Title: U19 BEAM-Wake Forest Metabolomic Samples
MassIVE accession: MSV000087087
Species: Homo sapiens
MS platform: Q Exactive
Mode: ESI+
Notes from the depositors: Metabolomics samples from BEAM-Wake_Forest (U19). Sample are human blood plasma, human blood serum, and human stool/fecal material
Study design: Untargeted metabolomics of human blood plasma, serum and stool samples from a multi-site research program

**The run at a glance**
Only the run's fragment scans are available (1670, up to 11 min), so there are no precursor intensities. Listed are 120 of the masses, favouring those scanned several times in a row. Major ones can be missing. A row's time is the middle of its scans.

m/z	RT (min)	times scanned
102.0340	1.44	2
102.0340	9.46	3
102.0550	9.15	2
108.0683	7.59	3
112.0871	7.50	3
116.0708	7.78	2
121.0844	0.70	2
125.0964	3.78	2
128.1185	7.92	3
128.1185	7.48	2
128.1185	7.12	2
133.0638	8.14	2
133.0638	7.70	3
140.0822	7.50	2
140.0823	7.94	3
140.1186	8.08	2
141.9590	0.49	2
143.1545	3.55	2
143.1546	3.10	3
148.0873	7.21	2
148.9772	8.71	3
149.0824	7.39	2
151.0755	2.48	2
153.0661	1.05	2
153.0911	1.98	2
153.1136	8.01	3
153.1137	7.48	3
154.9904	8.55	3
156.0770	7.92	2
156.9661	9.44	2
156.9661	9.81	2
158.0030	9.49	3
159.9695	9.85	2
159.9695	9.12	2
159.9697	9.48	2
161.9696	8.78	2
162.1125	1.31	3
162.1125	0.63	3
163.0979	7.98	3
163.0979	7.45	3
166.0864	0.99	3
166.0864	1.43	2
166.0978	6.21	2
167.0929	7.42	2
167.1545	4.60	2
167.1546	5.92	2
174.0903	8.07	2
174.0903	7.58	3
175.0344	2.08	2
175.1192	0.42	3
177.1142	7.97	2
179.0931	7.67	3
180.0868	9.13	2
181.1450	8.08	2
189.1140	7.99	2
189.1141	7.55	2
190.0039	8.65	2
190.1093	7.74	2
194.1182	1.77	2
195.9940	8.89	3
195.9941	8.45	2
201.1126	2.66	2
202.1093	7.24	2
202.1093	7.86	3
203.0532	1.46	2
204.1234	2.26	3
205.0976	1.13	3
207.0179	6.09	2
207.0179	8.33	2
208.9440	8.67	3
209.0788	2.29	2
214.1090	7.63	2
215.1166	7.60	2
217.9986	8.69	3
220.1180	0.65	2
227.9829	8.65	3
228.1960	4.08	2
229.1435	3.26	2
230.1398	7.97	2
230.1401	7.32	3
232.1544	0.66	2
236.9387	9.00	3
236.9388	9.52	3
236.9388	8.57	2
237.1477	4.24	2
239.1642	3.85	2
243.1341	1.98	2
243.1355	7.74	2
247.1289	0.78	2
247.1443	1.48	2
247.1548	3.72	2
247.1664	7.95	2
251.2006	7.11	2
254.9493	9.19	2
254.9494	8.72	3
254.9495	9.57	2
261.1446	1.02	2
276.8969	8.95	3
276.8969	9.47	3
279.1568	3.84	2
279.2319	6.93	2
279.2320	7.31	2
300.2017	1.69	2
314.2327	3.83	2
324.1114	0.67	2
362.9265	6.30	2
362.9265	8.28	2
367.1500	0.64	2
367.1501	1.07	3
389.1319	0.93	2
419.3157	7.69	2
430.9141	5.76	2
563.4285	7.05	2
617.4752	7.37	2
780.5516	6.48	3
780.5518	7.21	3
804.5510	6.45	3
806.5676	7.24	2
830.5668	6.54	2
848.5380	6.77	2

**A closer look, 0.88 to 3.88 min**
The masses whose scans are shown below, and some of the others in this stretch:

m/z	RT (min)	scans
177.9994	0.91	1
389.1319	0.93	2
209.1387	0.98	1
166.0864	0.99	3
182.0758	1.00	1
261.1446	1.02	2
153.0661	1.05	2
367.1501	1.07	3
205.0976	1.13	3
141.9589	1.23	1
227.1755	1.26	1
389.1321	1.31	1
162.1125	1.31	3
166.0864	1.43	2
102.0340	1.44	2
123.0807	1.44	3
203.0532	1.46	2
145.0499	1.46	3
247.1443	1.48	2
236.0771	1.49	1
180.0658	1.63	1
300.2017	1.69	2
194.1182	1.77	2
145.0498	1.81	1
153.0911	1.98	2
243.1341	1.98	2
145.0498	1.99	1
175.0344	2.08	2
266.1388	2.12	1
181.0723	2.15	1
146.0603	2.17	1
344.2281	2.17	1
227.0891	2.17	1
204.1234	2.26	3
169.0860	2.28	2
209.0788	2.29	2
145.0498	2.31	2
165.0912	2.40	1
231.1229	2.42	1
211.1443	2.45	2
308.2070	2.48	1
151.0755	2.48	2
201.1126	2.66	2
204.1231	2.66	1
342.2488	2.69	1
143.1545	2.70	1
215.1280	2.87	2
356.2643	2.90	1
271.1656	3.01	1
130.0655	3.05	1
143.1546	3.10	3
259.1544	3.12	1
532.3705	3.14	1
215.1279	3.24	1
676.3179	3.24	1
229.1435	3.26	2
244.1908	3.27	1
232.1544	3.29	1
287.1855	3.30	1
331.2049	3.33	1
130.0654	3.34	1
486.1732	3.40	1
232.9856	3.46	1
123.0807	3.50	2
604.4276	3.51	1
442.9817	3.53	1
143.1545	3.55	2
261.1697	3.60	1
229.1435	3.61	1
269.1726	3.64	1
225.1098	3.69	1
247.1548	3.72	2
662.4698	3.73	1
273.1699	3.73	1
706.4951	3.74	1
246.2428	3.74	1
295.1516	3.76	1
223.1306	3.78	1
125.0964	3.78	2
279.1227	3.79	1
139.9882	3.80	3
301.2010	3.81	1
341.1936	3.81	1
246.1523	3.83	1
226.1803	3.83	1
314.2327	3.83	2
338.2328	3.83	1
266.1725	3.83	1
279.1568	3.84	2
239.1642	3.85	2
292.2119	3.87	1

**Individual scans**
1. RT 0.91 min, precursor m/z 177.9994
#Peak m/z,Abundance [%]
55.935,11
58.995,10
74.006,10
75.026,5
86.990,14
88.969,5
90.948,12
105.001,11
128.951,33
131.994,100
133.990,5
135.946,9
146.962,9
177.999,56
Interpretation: Peaks explained: 131.994 C4H6NS2+, 105.001 C3H5O2S+, 86.990 C3H3OS+, 58.995 C2H3S+. C5H8NO2S2+; most likely C5H7NO2S2 as [M+H]+. No structure assigned.
Ranked candidates for C5H7NO2S2 [M+H]+: CSC1=NC(C(=O)O)CS1 (in silico) 0.16 | CN1C(=S)SCC1C(=O)O (in silico) 0.03 | not listed 0.81

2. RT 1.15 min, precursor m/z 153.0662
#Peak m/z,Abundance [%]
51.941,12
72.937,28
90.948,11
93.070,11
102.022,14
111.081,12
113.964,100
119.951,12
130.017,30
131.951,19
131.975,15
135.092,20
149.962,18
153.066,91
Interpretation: Tentative composition C7H9N2O2+. Some main peaks are unassigned, so the spectrum may be mixed.

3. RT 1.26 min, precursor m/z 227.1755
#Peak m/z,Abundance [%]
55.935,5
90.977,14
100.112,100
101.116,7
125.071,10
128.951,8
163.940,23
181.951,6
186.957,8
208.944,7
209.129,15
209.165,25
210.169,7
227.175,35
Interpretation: Assigned product ions: 209.165 C12H21N2O+, 125.071 C6H9N2O+, 100.112 C6H14N+. Composition C12H23N2O2+; not identified further.

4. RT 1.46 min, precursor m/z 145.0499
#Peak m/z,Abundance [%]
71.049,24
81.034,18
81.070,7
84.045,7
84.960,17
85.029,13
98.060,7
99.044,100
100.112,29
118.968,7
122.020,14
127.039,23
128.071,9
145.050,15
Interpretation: Assigned ions: 127.039 C6H7O3+, 99.044 C5H7O2+, 85.029 C4H5O2+, 81.034 C5H5O+, 71.049 C4H7O+. Composition C6H9O4+; not identified further.

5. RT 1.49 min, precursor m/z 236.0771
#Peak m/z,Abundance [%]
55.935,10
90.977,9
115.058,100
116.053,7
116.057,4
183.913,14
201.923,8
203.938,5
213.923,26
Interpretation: Formula candidates: C9H18NO2S2+, score 0.17.

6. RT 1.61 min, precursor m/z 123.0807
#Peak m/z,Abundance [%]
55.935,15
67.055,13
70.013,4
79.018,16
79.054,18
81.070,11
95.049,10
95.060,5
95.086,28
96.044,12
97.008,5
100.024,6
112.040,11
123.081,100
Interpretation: Assigned ions: 95.086 C7H11+, 79.054 C6H7+, 79.018 C5H3O+, 67.055 C5H7+. C8H11O+; most likely C8H10O as [M+H]+. No structure assigned.

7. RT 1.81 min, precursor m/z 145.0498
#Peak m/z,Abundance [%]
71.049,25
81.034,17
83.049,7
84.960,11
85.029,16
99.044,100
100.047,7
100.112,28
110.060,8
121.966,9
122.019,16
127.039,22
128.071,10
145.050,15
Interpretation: Assigned ions: 127.039 C6H7O3+, 99.044 C5H7O2+, 81.034 C5H5O+, 71.049 C4H7O+. Composition C6H9O4+; not identified further.

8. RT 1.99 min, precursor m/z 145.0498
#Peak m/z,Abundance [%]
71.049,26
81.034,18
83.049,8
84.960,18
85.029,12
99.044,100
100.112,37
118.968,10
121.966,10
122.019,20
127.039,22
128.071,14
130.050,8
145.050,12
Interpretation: Assigned product ions: 127.039 C6H7O3+, 99.044 C5H7O2+, 81.034 C5H5O+, 71.049 C4H7O+. Composition C6H9O4+; not identified further.

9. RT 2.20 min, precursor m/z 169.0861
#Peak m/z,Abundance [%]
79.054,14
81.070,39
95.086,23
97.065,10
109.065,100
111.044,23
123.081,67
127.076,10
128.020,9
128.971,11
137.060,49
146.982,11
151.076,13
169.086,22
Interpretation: Fragments: 137.060 C8H9O2+, 123.081 C8H11O+, 109.065 C7H9O+, 81.070 C6H9+. Composition C9H13O3+; not identified further.

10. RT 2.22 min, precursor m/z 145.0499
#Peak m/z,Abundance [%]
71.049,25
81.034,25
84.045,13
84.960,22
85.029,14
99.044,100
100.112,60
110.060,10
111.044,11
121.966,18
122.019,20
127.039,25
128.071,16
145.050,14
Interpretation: Fragments: 127.039 C6H7O3+, 99.044 C5H7O2+, 81.034 C5H5O+, 71.049 C4H7O+. Composition C6H9O4+; not identified further.

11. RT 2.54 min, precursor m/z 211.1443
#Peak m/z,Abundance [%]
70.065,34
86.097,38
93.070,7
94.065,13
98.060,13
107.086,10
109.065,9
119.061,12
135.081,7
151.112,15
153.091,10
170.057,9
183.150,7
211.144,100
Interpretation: Fragment formulas: 153.091 C9H13O2+, 151.112 C10H15O+, 98.060 C5H8NO+, 94.065 C6H8N+, 86.097 C5H12N+, 70.065 C4H8N+. Composition C11H19N2O2+; not identified further. Class: Carboxylic acids and derivatives.

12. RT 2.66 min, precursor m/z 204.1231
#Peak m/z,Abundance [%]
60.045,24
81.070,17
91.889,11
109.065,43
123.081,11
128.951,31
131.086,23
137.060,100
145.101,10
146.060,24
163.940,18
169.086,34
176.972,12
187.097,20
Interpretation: Peaks explained: 169.086 C9H13O3+, 137.060 C8H9O2+, 109.065 C7H9O+. Composition C9H18NO4+; not identified further.

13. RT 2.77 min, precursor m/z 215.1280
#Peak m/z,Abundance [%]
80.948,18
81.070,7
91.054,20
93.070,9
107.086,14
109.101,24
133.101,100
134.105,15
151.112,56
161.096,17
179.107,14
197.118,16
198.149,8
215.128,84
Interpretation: Assigned ions: 197.118 C11H17O3+, 161.096 C11H13O+, 151.112 C10H15O+, 133.101 C10H13+, 109.101 C8H13+, 91.054 C7H7+. C11H19O4+; most likely C11H18O4 as [M+H]+. No structure assigned.

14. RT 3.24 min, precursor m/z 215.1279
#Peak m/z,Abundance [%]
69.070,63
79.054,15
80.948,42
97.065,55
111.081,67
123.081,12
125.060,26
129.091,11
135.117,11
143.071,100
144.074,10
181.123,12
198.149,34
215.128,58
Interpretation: Assigned ions: 143.071 C7H11O3+, 111.081 C7H11O+. Composition C11H19O4+; not identified further.

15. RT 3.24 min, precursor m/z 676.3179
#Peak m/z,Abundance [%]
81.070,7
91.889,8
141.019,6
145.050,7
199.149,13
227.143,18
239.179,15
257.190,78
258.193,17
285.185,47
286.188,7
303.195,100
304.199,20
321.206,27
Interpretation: Fragments: 303.195 C19H27O3+, 285.185 C19H25O2+, 257.190 C18H25O+. C31H50NO15+; most likely C31H46O15 as [M+NH4]+. No structure assigned.

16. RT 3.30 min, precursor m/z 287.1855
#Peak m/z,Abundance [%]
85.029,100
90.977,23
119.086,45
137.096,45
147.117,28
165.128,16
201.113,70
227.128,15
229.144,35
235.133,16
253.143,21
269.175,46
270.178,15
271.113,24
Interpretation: Peaks explained: 201.113 C10H17O4+, 85.029 C4H5O2+. C15H27O5+; most likely C15H26O5 as [M+H]+. No structure assigned.

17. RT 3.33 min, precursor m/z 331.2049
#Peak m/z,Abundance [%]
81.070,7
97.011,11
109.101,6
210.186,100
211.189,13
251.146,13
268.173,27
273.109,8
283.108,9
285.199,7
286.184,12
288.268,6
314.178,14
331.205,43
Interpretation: Peaks explained: 314.178 C16H28NO3S+, 286.184 C15H28NO2S+, 268.173 C15H26NOS+, 251.146 C15H23OS+, 210.186 C13H24NO+, 97.011 C5H5S+. Composition C16H31N2O3S+; not identified further.

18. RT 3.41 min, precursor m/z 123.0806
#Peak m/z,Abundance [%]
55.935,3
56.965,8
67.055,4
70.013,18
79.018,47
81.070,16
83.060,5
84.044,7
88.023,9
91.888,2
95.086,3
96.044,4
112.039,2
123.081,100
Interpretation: Assigned ions: 81.070 C6H9+, 79.018 C5H3O+. Composition C8H11O+; not identified further. May be an in-source fragment.

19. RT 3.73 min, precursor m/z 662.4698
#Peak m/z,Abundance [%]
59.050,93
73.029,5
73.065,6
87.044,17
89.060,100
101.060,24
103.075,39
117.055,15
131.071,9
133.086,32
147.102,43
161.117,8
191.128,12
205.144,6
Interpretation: Tentative composition C31H68NO13+. Class: Organooxygen compounds.
Ranked candidates for C31H64O13 [M+NH4]+: CCCCCCOCCOCCOCCOCCOCCOCCOCCOCCOCCOCCOCCOCCOC 0.49 | not listed 0.51

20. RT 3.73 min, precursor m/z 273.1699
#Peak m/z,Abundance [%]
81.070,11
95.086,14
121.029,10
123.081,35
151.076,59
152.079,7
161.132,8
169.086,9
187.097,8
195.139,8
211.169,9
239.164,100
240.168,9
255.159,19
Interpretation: Losses from the precursor: H2O to 255.159. Assigned product ions: 255.159 C14H23O4+, 123.081 C8H11O+, 95.086 C7H11+, 81.070 C6H9+. C14H25O5+; most likely C14H24O5 as [M+H]+. No structure assigned.

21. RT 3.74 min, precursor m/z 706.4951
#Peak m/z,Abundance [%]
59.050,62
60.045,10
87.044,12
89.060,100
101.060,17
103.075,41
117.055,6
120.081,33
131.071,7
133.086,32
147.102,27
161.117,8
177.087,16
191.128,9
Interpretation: Fragment formulas: 133.086 C6H13O3+, 103.075 C5H11O2+, 89.060 C4H9O2+, 59.050 C3H7O+. Tentative composition C33H72NO14+.

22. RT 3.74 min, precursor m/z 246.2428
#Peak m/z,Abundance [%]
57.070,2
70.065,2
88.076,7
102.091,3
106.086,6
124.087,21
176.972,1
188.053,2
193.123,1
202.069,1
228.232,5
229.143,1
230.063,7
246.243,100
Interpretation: Losses from the precursor: H2O to 228.232. Assigned ions: 228.232 C14H30NO+, 57.070 C4H9+. Composition C14H32NO2+; not identified further.

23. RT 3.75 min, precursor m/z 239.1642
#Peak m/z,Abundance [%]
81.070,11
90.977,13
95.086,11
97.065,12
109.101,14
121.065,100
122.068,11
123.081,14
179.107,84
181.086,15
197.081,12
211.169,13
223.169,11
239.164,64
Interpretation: Losses from the precursor: CO to 211.169. Fragments: 179.107 C11H15O2+, 121.065 C8H9O+. C14H23O3+; most likely C14H22O3 as [M+H]+. No structure assigned.

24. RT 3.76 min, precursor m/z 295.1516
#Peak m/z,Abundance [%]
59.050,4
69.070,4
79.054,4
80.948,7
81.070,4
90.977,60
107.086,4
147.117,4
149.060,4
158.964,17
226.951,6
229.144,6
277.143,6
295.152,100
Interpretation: Elutes with scan 20, and together they fit one molecule, C14H24O5, as [M+H]+ there and [M+Na]+ here. That would make the ion C14H24NaO5+.

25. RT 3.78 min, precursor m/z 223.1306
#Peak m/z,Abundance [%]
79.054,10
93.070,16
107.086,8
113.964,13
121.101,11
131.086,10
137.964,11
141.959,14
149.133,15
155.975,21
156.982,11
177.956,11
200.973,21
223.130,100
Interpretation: Composition C11H20NaO3+; not identified further. This ion alone may not settle the call.

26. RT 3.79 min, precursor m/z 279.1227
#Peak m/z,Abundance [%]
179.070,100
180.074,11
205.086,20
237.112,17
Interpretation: Losses from the precursor: C2H2O to 237.112. C15H19O5+; most likely C15H18O5 as [M+H]+. No structure assigned.

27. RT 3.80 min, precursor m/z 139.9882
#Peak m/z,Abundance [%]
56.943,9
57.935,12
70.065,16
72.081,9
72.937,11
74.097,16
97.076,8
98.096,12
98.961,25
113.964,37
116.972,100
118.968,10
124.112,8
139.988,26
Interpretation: Reads as inorganic or metal-containing ion.

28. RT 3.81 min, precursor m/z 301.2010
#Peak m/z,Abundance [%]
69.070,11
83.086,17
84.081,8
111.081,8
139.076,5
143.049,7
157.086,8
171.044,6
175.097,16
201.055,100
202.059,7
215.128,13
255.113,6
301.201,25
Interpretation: Tentative composition C16H29O5+. A better scan would help confirm this. Some main peaks are unassigned, so the spectrum may be mixed.

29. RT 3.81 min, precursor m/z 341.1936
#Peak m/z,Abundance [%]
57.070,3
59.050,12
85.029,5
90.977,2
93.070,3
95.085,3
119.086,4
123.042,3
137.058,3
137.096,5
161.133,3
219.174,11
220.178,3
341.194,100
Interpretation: C16H30NaO6+; most likely C16H30O6 as [M+Na]+. No structure assigned. A better scan would help confirm this.

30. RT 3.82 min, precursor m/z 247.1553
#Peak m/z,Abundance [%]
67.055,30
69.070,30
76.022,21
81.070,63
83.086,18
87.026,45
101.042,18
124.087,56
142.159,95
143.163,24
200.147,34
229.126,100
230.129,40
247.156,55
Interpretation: [M+H]+ of C12H23NO2S; best candidate, uncertain: 2-octyl-1,3-thiazolidine-4-carboxylic acid, CCCCCCCCC1NC(C(=O)O)CS1. What was isolated is the M+1 isotope of that ion.

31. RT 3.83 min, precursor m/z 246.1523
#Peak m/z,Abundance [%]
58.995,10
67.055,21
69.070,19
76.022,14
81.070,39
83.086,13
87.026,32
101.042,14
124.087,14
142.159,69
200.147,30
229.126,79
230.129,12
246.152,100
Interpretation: Losses from the precursor: NH3 to 229.126, CH2O2 to 200.147. Fragments: 229.126 C12H21O2S+, 142.159 C9H20N+, 87.026 C4H7S+, 81.070 C6H9+. [M+H]+ of C12H23NO2S, probably 2-octyl-1,3-thiazolidine-4-carboxylic acid, CCCCCCCCC1NC(C(=O)O)CS1.
Ranked candidates for C12H23NO2S [M+H]+: 2-octyl-1,3-thiazolidine-4-carboxylic acid, CCCCCCCCC1NC(C(=O)O)CS1 0.70 | not listed 0.30

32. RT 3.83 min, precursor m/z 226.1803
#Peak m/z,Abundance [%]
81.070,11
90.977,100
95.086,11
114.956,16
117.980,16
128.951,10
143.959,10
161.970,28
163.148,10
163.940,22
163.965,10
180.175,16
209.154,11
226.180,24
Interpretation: Losses from the precursor: NH3 to 209.154, CH2O2 to 180.175. Tentative composition C13H24NO2+. A better scan would help confirm this. Some main peaks are unassigned, so the spectrum may be mixed.

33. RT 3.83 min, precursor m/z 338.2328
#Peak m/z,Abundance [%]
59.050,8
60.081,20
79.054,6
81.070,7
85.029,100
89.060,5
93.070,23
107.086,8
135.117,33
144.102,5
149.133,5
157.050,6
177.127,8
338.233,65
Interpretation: Assigned ions: 135.117 C10H15+, 93.070 C7H9+, 85.029 C4H5O2+, 60.081 C3H10N+. C19H32NO4+; most likely C19H31NO4 as [M+H]+. No structure assigned.

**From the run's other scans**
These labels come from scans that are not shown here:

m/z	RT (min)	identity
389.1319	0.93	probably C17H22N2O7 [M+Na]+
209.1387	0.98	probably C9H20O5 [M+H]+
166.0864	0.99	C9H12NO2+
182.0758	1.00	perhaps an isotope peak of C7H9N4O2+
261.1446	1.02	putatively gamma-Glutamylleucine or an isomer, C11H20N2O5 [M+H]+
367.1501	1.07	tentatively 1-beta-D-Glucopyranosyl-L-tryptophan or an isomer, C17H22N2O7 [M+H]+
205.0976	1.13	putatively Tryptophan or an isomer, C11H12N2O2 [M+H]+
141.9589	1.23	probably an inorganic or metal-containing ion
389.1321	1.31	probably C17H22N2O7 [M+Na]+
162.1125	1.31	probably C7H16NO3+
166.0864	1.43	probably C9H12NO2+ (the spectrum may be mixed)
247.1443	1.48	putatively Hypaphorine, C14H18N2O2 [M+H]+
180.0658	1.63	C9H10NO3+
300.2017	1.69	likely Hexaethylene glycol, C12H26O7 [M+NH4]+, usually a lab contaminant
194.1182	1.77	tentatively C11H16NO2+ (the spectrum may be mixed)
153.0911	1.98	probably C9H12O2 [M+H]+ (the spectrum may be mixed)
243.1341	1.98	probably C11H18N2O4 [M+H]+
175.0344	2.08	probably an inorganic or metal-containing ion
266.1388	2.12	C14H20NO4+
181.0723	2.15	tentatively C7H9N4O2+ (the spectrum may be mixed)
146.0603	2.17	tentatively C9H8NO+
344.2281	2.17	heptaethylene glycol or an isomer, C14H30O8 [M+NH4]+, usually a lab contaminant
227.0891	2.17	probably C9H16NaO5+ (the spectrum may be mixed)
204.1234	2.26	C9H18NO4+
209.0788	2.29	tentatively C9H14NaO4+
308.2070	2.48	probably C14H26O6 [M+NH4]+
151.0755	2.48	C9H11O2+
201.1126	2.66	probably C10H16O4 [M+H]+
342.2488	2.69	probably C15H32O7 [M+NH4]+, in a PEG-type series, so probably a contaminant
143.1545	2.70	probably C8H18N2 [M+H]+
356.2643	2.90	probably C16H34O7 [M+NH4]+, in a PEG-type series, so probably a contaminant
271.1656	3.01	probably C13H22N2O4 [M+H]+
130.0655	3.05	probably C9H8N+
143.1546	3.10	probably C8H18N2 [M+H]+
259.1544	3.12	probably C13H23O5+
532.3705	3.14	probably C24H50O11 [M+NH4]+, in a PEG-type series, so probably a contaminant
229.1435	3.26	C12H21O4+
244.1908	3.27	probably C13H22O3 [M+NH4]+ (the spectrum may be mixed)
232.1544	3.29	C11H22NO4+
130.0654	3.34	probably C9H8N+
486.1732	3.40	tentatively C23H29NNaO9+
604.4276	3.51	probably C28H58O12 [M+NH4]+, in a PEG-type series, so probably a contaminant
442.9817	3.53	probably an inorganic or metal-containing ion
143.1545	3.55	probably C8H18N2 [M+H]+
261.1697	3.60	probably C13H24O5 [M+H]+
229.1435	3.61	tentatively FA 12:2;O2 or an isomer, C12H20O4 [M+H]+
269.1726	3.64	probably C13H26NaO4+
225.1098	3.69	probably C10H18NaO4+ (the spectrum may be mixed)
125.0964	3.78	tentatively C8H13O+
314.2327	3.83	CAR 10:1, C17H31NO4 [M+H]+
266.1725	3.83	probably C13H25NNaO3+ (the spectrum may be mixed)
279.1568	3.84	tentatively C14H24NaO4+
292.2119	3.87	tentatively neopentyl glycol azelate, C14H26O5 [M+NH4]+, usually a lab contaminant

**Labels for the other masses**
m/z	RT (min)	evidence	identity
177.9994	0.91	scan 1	probably C5H7NO2S2 [M+H]+
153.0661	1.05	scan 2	tentatively C7H9N2O2+ (the spectrum may be mixed)
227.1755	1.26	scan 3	C12H23N2O2+
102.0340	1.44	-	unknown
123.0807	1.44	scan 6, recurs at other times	probably C8H10O [M+H]+ (perhaps background, or a peak's tail)
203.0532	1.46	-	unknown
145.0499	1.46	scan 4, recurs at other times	C6H9O4+ (perhaps background, or a peak's tail)
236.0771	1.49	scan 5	unknown
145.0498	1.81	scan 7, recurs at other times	C6H9O4+ (perhaps background, or a peak's tail)
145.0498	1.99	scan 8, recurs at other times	C6H9O4+ (perhaps background, or a peak's tail)
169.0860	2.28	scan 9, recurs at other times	C9H13O3+ (perhaps background, or a peak's tail)
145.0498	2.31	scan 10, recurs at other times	C6H9O4+ (perhaps background, or a peak's tail)
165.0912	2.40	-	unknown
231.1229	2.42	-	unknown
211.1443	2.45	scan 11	C11H19N2O2+
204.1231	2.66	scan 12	C9H18NO4+
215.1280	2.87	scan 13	probably C11H18O4 [M+H]+
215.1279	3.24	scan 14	C11H19O4+
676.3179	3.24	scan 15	probably C31H46O15 [M+NH4]+
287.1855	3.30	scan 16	probably C15H26O5 [M+H]+
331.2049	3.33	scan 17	C16H31N2O3S+
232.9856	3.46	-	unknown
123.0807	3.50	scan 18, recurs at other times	C8H11O+ (perhaps background, or a peak's tail)
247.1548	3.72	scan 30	perhaps an isotope peak of C12H24NO2S+
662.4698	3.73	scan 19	tentatively C31H68NO13+
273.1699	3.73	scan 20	probably C14H24O5 [M+H]+
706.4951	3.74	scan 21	tentatively C33H72NO14+
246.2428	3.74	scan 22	probably C14H32NO2+
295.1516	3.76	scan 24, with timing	probably [M+Na]+ of the molecule that gives 273.1699 (C14H24O5)
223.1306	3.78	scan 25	probably C11H20NaO3+
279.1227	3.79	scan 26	probably C15H18O5 [M+H]+
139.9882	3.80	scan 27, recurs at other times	probably an inorganic or metal-containing ion (perhaps background, or a peak's tail)
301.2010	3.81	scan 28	tentatively C16H29O5+ (the spectrum may be mixed)
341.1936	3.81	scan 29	probably C16H30O6 [M+Na]+
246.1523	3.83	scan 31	likely 2-octyl-1,3-thiazolidine-4-carboxylic acid, C12H23NO2S [M+H]+
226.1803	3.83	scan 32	tentatively C13H24NO2+ (the spectrum may be mixed)
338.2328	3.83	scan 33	probably C19H31NO4 [M+H]+
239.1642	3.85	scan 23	probably C14H22O3 [M+H]+

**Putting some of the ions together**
- At 3.73 min, 2 masses probably come from one molecule, C14H24O5: 273.1699 [M+H]+ and 295.1516 [M+Na]+.